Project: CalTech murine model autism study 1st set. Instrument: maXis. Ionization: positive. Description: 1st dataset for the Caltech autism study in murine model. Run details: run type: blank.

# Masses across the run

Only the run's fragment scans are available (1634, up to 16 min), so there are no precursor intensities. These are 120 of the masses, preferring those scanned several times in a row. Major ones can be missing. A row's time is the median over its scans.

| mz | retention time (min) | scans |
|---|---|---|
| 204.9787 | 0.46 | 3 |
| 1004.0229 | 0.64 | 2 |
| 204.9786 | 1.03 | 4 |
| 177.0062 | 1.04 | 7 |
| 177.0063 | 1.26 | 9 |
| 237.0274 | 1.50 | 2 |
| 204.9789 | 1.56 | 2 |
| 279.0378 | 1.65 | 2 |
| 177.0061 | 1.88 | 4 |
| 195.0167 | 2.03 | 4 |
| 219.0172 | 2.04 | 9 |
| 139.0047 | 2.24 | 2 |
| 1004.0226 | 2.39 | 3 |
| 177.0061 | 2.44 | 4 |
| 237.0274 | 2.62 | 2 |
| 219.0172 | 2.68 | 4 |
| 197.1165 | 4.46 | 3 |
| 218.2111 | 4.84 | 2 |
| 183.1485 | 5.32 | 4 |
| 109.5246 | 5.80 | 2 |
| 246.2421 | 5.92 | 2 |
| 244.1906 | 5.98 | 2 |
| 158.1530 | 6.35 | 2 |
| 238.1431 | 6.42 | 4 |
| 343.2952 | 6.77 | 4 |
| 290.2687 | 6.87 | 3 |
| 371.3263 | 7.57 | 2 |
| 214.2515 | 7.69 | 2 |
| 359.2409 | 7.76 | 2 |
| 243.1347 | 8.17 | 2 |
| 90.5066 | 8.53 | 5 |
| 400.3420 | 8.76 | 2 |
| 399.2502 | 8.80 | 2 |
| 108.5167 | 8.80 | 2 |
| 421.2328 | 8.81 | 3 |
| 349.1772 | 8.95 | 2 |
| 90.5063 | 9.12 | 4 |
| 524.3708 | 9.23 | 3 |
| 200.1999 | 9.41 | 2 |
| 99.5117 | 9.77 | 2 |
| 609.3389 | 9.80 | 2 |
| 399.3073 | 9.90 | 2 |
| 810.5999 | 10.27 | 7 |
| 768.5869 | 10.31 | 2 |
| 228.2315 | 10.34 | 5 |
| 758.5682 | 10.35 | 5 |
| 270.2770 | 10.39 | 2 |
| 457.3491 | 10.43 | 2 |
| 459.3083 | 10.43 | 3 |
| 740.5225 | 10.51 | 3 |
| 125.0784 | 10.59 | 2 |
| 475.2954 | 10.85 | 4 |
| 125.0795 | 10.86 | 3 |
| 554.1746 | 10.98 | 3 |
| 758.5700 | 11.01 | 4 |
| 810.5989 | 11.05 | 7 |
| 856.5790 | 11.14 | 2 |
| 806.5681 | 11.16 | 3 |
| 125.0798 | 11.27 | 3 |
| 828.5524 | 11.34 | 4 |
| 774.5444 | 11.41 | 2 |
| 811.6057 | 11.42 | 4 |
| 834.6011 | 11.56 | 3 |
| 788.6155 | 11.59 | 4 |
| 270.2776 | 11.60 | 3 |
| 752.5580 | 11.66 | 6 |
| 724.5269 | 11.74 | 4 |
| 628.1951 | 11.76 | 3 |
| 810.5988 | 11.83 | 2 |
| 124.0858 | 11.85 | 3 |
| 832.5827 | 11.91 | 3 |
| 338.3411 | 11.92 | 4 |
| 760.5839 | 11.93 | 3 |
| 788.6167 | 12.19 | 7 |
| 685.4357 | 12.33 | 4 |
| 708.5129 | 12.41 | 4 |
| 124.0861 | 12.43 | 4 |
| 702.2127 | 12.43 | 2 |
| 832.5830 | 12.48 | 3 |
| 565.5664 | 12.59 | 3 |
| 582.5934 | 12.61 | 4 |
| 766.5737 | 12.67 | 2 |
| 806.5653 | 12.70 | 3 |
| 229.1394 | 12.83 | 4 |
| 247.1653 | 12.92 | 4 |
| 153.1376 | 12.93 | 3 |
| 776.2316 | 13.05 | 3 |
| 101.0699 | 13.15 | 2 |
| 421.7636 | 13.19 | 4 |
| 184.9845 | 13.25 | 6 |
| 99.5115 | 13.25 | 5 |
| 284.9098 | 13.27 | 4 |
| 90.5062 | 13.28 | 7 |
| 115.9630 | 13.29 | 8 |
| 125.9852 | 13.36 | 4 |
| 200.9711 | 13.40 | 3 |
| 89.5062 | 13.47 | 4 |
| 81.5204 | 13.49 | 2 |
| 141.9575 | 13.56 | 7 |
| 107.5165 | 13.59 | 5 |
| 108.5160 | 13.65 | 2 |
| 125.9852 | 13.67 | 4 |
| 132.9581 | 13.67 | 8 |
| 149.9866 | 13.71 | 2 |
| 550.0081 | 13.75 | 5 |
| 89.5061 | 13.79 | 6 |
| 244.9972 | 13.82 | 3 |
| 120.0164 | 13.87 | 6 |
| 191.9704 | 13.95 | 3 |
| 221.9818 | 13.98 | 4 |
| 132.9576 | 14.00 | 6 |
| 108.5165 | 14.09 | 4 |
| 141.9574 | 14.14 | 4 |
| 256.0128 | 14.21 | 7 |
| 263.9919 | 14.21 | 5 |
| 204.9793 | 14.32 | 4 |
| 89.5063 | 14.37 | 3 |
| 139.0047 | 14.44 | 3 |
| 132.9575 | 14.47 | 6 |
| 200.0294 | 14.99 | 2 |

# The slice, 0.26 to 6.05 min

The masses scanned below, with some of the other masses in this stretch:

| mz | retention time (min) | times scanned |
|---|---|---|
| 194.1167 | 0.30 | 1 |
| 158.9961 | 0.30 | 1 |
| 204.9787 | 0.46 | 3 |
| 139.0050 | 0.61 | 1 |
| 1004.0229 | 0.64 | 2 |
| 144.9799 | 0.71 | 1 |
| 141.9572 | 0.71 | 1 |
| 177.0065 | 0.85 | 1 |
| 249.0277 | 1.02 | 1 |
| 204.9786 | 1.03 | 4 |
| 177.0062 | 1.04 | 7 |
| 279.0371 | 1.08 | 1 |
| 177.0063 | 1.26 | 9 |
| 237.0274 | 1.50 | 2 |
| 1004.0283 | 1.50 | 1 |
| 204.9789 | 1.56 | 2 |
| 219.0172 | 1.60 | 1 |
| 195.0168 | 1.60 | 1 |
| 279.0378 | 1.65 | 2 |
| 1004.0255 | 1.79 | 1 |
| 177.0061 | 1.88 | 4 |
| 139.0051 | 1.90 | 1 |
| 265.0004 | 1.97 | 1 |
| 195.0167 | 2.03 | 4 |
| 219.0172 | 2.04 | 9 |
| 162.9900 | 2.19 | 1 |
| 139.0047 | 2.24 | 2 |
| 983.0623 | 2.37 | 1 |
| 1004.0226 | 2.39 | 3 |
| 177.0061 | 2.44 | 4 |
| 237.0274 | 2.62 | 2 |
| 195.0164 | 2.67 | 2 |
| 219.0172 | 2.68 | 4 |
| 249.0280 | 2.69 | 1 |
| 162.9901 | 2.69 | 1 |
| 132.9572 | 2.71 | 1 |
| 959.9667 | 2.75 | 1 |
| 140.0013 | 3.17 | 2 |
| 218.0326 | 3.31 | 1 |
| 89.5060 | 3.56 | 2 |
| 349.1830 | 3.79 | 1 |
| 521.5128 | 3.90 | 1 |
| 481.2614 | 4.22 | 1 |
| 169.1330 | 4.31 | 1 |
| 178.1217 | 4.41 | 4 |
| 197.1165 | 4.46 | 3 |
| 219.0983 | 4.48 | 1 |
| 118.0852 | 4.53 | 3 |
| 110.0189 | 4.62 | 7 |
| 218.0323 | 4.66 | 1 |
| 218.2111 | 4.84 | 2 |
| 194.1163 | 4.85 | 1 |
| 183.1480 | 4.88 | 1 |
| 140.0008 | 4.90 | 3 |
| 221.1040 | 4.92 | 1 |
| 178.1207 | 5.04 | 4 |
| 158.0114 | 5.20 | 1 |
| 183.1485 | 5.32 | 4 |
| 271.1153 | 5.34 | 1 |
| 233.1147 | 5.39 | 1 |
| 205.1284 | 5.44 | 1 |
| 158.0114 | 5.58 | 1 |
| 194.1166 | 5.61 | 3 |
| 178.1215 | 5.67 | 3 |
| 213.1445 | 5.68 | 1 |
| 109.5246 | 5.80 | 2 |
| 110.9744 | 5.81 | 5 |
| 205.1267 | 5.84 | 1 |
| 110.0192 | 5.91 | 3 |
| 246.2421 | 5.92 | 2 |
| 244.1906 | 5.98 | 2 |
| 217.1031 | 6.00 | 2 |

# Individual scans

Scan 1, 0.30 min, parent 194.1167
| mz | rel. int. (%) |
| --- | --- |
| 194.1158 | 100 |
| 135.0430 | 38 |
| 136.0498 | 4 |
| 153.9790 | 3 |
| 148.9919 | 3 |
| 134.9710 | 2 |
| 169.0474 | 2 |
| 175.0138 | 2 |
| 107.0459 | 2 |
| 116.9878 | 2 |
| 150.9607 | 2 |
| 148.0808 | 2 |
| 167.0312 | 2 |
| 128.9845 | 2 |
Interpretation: Ion formula C11H16NO2+; adduct and structure open.
Fragment ions: 135.0430 C8H7O2+ loss of C3H9N; 194.1158 C11H16NO2+ (precursor)

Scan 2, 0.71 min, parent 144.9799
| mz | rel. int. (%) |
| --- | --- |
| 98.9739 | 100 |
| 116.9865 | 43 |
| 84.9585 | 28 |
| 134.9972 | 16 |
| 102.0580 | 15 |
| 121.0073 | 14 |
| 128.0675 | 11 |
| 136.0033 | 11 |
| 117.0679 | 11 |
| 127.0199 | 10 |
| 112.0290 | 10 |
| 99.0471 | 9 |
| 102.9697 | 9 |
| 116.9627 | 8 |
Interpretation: Likely inorganic or metal-containing ion.

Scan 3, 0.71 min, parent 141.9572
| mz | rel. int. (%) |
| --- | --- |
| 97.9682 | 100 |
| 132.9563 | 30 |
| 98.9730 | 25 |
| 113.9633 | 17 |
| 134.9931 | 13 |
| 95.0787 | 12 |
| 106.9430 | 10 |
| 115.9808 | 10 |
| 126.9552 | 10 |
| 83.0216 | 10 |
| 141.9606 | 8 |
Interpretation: Likely inorganic or metal-containing ion.

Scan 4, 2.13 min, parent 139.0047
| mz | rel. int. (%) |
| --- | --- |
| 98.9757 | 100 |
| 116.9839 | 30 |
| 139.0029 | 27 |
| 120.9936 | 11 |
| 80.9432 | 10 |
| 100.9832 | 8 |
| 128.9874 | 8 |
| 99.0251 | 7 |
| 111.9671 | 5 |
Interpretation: Tentative composition C3H7O4S+. This scan alone may not settle the call.

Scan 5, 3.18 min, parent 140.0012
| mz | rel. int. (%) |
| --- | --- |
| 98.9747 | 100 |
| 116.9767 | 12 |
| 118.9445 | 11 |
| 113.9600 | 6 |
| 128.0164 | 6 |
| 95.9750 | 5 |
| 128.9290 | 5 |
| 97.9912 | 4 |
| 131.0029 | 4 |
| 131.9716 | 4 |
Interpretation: Ion formula C2H6NO4S+; adduct and structure open.
Fragment ions: 98.9747 H3O4S+ loss of C2H3N

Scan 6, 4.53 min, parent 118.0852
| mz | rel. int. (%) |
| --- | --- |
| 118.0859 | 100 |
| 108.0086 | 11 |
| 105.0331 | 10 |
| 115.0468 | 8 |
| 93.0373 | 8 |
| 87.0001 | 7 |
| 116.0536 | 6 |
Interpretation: Tentative composition C5H12NO2+. This scan alone may not settle the call.

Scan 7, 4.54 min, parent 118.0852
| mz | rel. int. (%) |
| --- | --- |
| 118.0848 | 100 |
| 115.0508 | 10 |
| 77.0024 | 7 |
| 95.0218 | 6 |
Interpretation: Tentative composition C5H12NO2+. This scan alone may not settle the call.

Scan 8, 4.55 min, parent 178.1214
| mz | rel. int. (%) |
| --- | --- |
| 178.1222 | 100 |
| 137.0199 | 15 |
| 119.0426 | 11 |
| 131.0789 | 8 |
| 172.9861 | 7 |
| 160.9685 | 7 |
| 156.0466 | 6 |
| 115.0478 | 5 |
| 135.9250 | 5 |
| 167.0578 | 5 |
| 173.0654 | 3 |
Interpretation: Tentative composition C11H16NO+. This scan alone may not settle the call.

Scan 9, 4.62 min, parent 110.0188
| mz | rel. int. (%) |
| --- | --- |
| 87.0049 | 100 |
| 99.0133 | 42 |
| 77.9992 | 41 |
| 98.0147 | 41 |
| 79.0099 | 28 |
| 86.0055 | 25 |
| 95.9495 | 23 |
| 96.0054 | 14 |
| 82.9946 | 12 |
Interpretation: Likely inorganic or metal-containing ion.

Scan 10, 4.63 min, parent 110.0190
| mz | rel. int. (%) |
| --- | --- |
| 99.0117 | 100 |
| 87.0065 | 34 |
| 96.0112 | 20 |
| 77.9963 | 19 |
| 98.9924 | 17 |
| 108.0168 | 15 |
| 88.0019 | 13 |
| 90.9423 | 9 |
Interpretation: Likely inorganic or metal-containing ion.

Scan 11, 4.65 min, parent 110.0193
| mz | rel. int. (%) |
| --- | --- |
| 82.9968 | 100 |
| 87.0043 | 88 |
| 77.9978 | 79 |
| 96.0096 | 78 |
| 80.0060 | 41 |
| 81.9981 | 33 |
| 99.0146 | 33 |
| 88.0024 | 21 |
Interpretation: Likely inorganic or metal-containing ion.

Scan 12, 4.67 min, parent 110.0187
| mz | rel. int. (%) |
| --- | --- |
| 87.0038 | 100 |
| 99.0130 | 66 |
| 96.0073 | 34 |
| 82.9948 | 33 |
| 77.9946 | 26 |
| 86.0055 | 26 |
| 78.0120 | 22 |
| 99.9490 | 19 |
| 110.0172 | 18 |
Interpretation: Likely inorganic or metal-containing ion.

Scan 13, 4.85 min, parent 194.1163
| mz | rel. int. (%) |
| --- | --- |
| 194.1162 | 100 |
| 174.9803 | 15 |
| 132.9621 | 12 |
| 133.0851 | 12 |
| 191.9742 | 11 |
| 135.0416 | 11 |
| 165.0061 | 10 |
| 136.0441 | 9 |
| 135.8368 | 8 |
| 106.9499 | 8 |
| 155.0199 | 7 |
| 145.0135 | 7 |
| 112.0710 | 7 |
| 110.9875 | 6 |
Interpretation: Tentative composition C11H16NO2+. This scan alone may not settle the call.

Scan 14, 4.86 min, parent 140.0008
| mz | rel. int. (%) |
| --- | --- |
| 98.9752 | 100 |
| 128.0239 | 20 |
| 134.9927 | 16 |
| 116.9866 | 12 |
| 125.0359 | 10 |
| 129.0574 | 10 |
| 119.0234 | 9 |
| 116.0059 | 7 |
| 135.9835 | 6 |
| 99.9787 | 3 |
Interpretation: Likely inorganic or metal-containing ion.

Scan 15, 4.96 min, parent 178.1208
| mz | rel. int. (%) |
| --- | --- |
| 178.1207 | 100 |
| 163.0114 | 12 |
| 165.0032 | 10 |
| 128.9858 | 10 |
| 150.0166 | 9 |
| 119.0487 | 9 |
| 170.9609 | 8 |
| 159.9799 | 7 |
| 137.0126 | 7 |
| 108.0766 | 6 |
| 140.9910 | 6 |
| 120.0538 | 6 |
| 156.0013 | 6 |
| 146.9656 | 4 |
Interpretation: Tentative composition C9H17NNaO+. Possibly formed in the source.

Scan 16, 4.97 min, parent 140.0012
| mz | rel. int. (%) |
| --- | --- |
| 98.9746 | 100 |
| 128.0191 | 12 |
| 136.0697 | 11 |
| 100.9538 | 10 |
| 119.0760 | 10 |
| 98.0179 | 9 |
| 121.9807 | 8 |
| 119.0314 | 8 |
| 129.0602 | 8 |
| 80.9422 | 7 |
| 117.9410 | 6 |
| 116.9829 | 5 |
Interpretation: Tentative composition C2H6NO4S+. This scan alone may not settle the call.
Fragment ions: 98.9746 H3O4S+ loss of C2H3N

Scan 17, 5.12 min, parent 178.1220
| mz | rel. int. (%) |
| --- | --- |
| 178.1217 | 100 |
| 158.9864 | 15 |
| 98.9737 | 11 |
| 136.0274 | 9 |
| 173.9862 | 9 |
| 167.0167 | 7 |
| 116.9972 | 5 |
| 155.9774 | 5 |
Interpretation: Tentative composition C11H16NO+. This scan alone may not settle the call.

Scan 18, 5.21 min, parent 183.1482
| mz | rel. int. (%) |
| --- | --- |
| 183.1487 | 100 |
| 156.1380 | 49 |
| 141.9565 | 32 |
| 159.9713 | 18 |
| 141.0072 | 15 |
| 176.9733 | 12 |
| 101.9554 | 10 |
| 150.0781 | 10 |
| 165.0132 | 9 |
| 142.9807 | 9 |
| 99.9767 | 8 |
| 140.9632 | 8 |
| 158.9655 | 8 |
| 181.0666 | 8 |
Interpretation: Ion formula C10H19N2O+; adduct and structure open. This scan alone may not settle the call.

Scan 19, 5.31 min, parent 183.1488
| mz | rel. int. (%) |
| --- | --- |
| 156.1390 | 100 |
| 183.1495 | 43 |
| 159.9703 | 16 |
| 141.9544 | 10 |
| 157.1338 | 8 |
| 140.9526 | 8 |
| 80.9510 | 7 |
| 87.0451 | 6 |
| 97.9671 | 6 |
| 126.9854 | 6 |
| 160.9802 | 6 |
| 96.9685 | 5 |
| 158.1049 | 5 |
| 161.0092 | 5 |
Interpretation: Ion formula C10H19N2O+; adduct and structure open. This scan alone may not settle the call.

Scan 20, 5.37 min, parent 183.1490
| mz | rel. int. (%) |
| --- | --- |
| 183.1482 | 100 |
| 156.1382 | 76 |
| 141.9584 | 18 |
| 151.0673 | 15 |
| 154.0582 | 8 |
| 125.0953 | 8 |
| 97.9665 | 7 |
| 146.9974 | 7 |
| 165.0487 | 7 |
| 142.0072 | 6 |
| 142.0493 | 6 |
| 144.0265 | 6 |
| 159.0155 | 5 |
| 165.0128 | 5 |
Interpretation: C10H19N2O+; most likely C10H18N2O as [M+H]+. No structure assigned. This scan alone may not settle the call.
Fragment ions: 125.0953 C8H13O+ loss of C2H6N2; 156.1382 C9H18NO+ loss of HCN; 183.1482 C10H19N2O+ (precursor)

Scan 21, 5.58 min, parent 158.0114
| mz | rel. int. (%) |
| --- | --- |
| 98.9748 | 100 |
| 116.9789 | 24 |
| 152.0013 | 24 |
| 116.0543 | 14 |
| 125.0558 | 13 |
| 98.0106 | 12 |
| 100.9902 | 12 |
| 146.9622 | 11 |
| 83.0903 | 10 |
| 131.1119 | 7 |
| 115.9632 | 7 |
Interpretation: Tentative composition C2H8NO5S+. This ion alone may not settle the call.

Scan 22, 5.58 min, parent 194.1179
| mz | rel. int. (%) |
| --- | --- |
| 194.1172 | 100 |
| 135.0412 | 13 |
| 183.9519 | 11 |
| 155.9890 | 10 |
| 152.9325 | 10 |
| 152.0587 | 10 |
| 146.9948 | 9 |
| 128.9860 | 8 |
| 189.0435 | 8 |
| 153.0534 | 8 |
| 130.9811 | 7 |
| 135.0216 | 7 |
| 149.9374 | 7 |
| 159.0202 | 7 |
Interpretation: Tentative composition C11H16NO2+. This scan alone may not settle the call.

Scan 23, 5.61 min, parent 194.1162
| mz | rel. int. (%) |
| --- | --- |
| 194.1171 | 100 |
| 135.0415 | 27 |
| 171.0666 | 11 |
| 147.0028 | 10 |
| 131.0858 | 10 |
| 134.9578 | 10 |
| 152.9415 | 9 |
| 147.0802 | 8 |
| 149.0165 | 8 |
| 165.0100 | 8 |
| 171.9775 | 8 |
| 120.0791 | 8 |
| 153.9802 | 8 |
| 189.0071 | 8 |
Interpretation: Tentative composition C11H16NO2+. This scan alone may not settle the call.

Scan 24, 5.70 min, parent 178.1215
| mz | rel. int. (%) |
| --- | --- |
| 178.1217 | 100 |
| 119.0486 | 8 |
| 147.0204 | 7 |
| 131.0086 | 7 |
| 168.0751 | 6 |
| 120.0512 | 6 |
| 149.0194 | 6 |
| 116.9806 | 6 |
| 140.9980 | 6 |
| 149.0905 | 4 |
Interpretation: Tentative composition C11H16NO+. This scan alone may not settle the call.

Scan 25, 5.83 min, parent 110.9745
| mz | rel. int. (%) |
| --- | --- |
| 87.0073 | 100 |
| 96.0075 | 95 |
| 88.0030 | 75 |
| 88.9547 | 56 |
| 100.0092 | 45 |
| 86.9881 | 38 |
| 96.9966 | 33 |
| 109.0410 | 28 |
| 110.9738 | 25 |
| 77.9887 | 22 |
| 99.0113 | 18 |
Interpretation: No annotation.

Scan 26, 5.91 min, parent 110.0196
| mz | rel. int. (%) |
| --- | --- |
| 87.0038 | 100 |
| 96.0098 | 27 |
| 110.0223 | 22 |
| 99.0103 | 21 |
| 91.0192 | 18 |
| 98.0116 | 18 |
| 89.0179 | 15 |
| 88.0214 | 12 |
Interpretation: Likely inorganic or metal-containing ion. This scan alone may not settle the call.

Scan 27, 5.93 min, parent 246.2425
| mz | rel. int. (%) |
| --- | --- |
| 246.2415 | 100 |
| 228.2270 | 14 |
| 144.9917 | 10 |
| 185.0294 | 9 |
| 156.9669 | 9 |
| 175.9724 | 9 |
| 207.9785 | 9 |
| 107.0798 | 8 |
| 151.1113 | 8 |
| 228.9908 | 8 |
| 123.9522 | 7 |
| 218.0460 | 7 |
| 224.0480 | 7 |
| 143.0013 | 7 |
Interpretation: Tentative composition C14H32NO2+.

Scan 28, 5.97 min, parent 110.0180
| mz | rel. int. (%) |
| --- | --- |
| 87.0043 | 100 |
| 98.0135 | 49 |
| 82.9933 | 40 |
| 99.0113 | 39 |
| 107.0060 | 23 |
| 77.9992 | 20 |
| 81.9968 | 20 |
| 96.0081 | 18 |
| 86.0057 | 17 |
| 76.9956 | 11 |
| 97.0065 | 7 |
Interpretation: Likely inorganic or metal-containing ion.

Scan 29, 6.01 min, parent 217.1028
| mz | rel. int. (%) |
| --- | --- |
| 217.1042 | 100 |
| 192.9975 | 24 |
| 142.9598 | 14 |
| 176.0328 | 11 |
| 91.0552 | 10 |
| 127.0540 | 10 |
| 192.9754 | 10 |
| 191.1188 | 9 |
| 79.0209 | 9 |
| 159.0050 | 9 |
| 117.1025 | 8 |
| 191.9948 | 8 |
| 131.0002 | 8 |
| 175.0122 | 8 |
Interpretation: Not annotated.

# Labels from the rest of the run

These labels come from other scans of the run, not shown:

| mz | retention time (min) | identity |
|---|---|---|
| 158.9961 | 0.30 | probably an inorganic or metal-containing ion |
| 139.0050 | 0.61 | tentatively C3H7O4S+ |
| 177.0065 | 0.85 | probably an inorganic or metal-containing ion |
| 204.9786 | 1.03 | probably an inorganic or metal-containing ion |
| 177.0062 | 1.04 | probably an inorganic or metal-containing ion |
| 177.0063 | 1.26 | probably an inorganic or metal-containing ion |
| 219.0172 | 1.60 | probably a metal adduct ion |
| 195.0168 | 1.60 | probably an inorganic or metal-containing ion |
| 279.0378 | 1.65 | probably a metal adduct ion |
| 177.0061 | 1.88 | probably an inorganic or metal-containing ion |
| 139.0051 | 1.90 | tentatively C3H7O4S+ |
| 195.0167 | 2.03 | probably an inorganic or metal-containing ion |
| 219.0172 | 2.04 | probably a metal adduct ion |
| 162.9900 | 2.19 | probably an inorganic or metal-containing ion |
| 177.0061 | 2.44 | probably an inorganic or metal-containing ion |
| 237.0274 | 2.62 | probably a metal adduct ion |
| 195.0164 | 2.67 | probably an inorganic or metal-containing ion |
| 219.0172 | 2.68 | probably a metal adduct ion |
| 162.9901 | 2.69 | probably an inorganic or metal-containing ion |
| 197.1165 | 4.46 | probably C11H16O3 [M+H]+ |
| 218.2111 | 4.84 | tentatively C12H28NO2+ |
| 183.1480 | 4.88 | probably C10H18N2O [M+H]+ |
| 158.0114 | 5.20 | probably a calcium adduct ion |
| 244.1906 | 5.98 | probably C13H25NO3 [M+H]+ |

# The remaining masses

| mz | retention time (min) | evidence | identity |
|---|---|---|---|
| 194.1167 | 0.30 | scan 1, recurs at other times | C11H16NO2+ (perhaps background, or a peak's tail) |
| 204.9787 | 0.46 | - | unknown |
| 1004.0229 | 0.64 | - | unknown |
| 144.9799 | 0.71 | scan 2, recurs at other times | probably an inorganic or metal-containing ion (perhaps background, or a peak's tail) |
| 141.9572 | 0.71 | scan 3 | probably an inorganic or metal-containing ion |
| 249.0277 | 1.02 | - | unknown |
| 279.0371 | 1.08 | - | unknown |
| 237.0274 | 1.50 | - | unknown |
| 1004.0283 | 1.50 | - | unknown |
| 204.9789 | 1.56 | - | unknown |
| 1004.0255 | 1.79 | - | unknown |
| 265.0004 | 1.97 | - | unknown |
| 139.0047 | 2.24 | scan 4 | tentatively C3H7O4S+ |
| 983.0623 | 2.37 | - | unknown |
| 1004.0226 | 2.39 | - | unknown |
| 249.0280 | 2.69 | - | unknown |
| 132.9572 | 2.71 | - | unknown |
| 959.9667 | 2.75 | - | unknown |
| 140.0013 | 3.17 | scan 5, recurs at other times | C2H6NO4S+ (perhaps background, or a peak's tail) |
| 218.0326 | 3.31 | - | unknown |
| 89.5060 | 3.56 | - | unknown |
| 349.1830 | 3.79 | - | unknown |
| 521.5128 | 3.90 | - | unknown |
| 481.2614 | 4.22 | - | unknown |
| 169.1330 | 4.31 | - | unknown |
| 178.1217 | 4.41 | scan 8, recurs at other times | tentatively C11H16NO+ (perhaps background, or a peak's tail) |
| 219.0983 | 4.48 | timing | probably [M+Na]+ of the molecule that gives 197.1165 (C11H16O3) |
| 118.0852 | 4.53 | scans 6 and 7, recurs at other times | tentatively C5H12NO2+ (perhaps background, or a peak's tail) |
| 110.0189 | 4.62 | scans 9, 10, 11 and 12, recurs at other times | probably an inorganic or metal-containing ion (perhaps background, or a peak's tail) |
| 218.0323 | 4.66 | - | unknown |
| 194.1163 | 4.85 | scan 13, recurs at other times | tentatively C11H16NO2+ (perhaps background, or a peak's tail) |
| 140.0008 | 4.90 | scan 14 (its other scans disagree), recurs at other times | probably an inorganic or metal-containing ion (perhaps background, or a peak's tail) |
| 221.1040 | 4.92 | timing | probably [M+K]+ of the molecule that gives 183.1480 (C10H18N2O) |
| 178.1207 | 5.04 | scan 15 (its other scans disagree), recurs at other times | tentatively C9H17NNaO+ (perhaps background, or a peak's tail) |
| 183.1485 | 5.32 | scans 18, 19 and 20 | probably C10H18N2O [M+H]+ |
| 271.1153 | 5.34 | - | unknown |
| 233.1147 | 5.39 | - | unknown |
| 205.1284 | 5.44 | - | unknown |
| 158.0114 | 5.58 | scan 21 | tentatively C2H8NO5S+ |
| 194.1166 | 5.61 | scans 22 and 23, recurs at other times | tentatively C11H16NO2+ (perhaps background, or a peak's tail) |
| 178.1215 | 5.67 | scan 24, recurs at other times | tentatively C11H16NO+ (perhaps background, or a peak's tail) |
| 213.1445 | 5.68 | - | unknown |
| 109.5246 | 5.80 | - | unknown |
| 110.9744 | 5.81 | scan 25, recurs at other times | unknown (perhaps background, or a peak's tail) |
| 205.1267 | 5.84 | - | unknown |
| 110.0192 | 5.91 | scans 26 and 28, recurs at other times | probably an inorganic or metal-containing ion (perhaps background, or a peak's tail) |
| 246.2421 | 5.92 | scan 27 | tentatively C14H32NO2+ |
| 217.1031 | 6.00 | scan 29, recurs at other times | unknown (perhaps background, or a peak's tail) |

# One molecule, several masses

- At 4.46 min, 2 masses probably come from one molecule, C11H16O3: 197.1165 [M+H]+ and 219.0983 [M+Na]+.
- At 4.88 min, 2 masses probably come from one molecule, C10H18N2O: 183.1480 [M+H]+ and 221.1040 [M+K]+.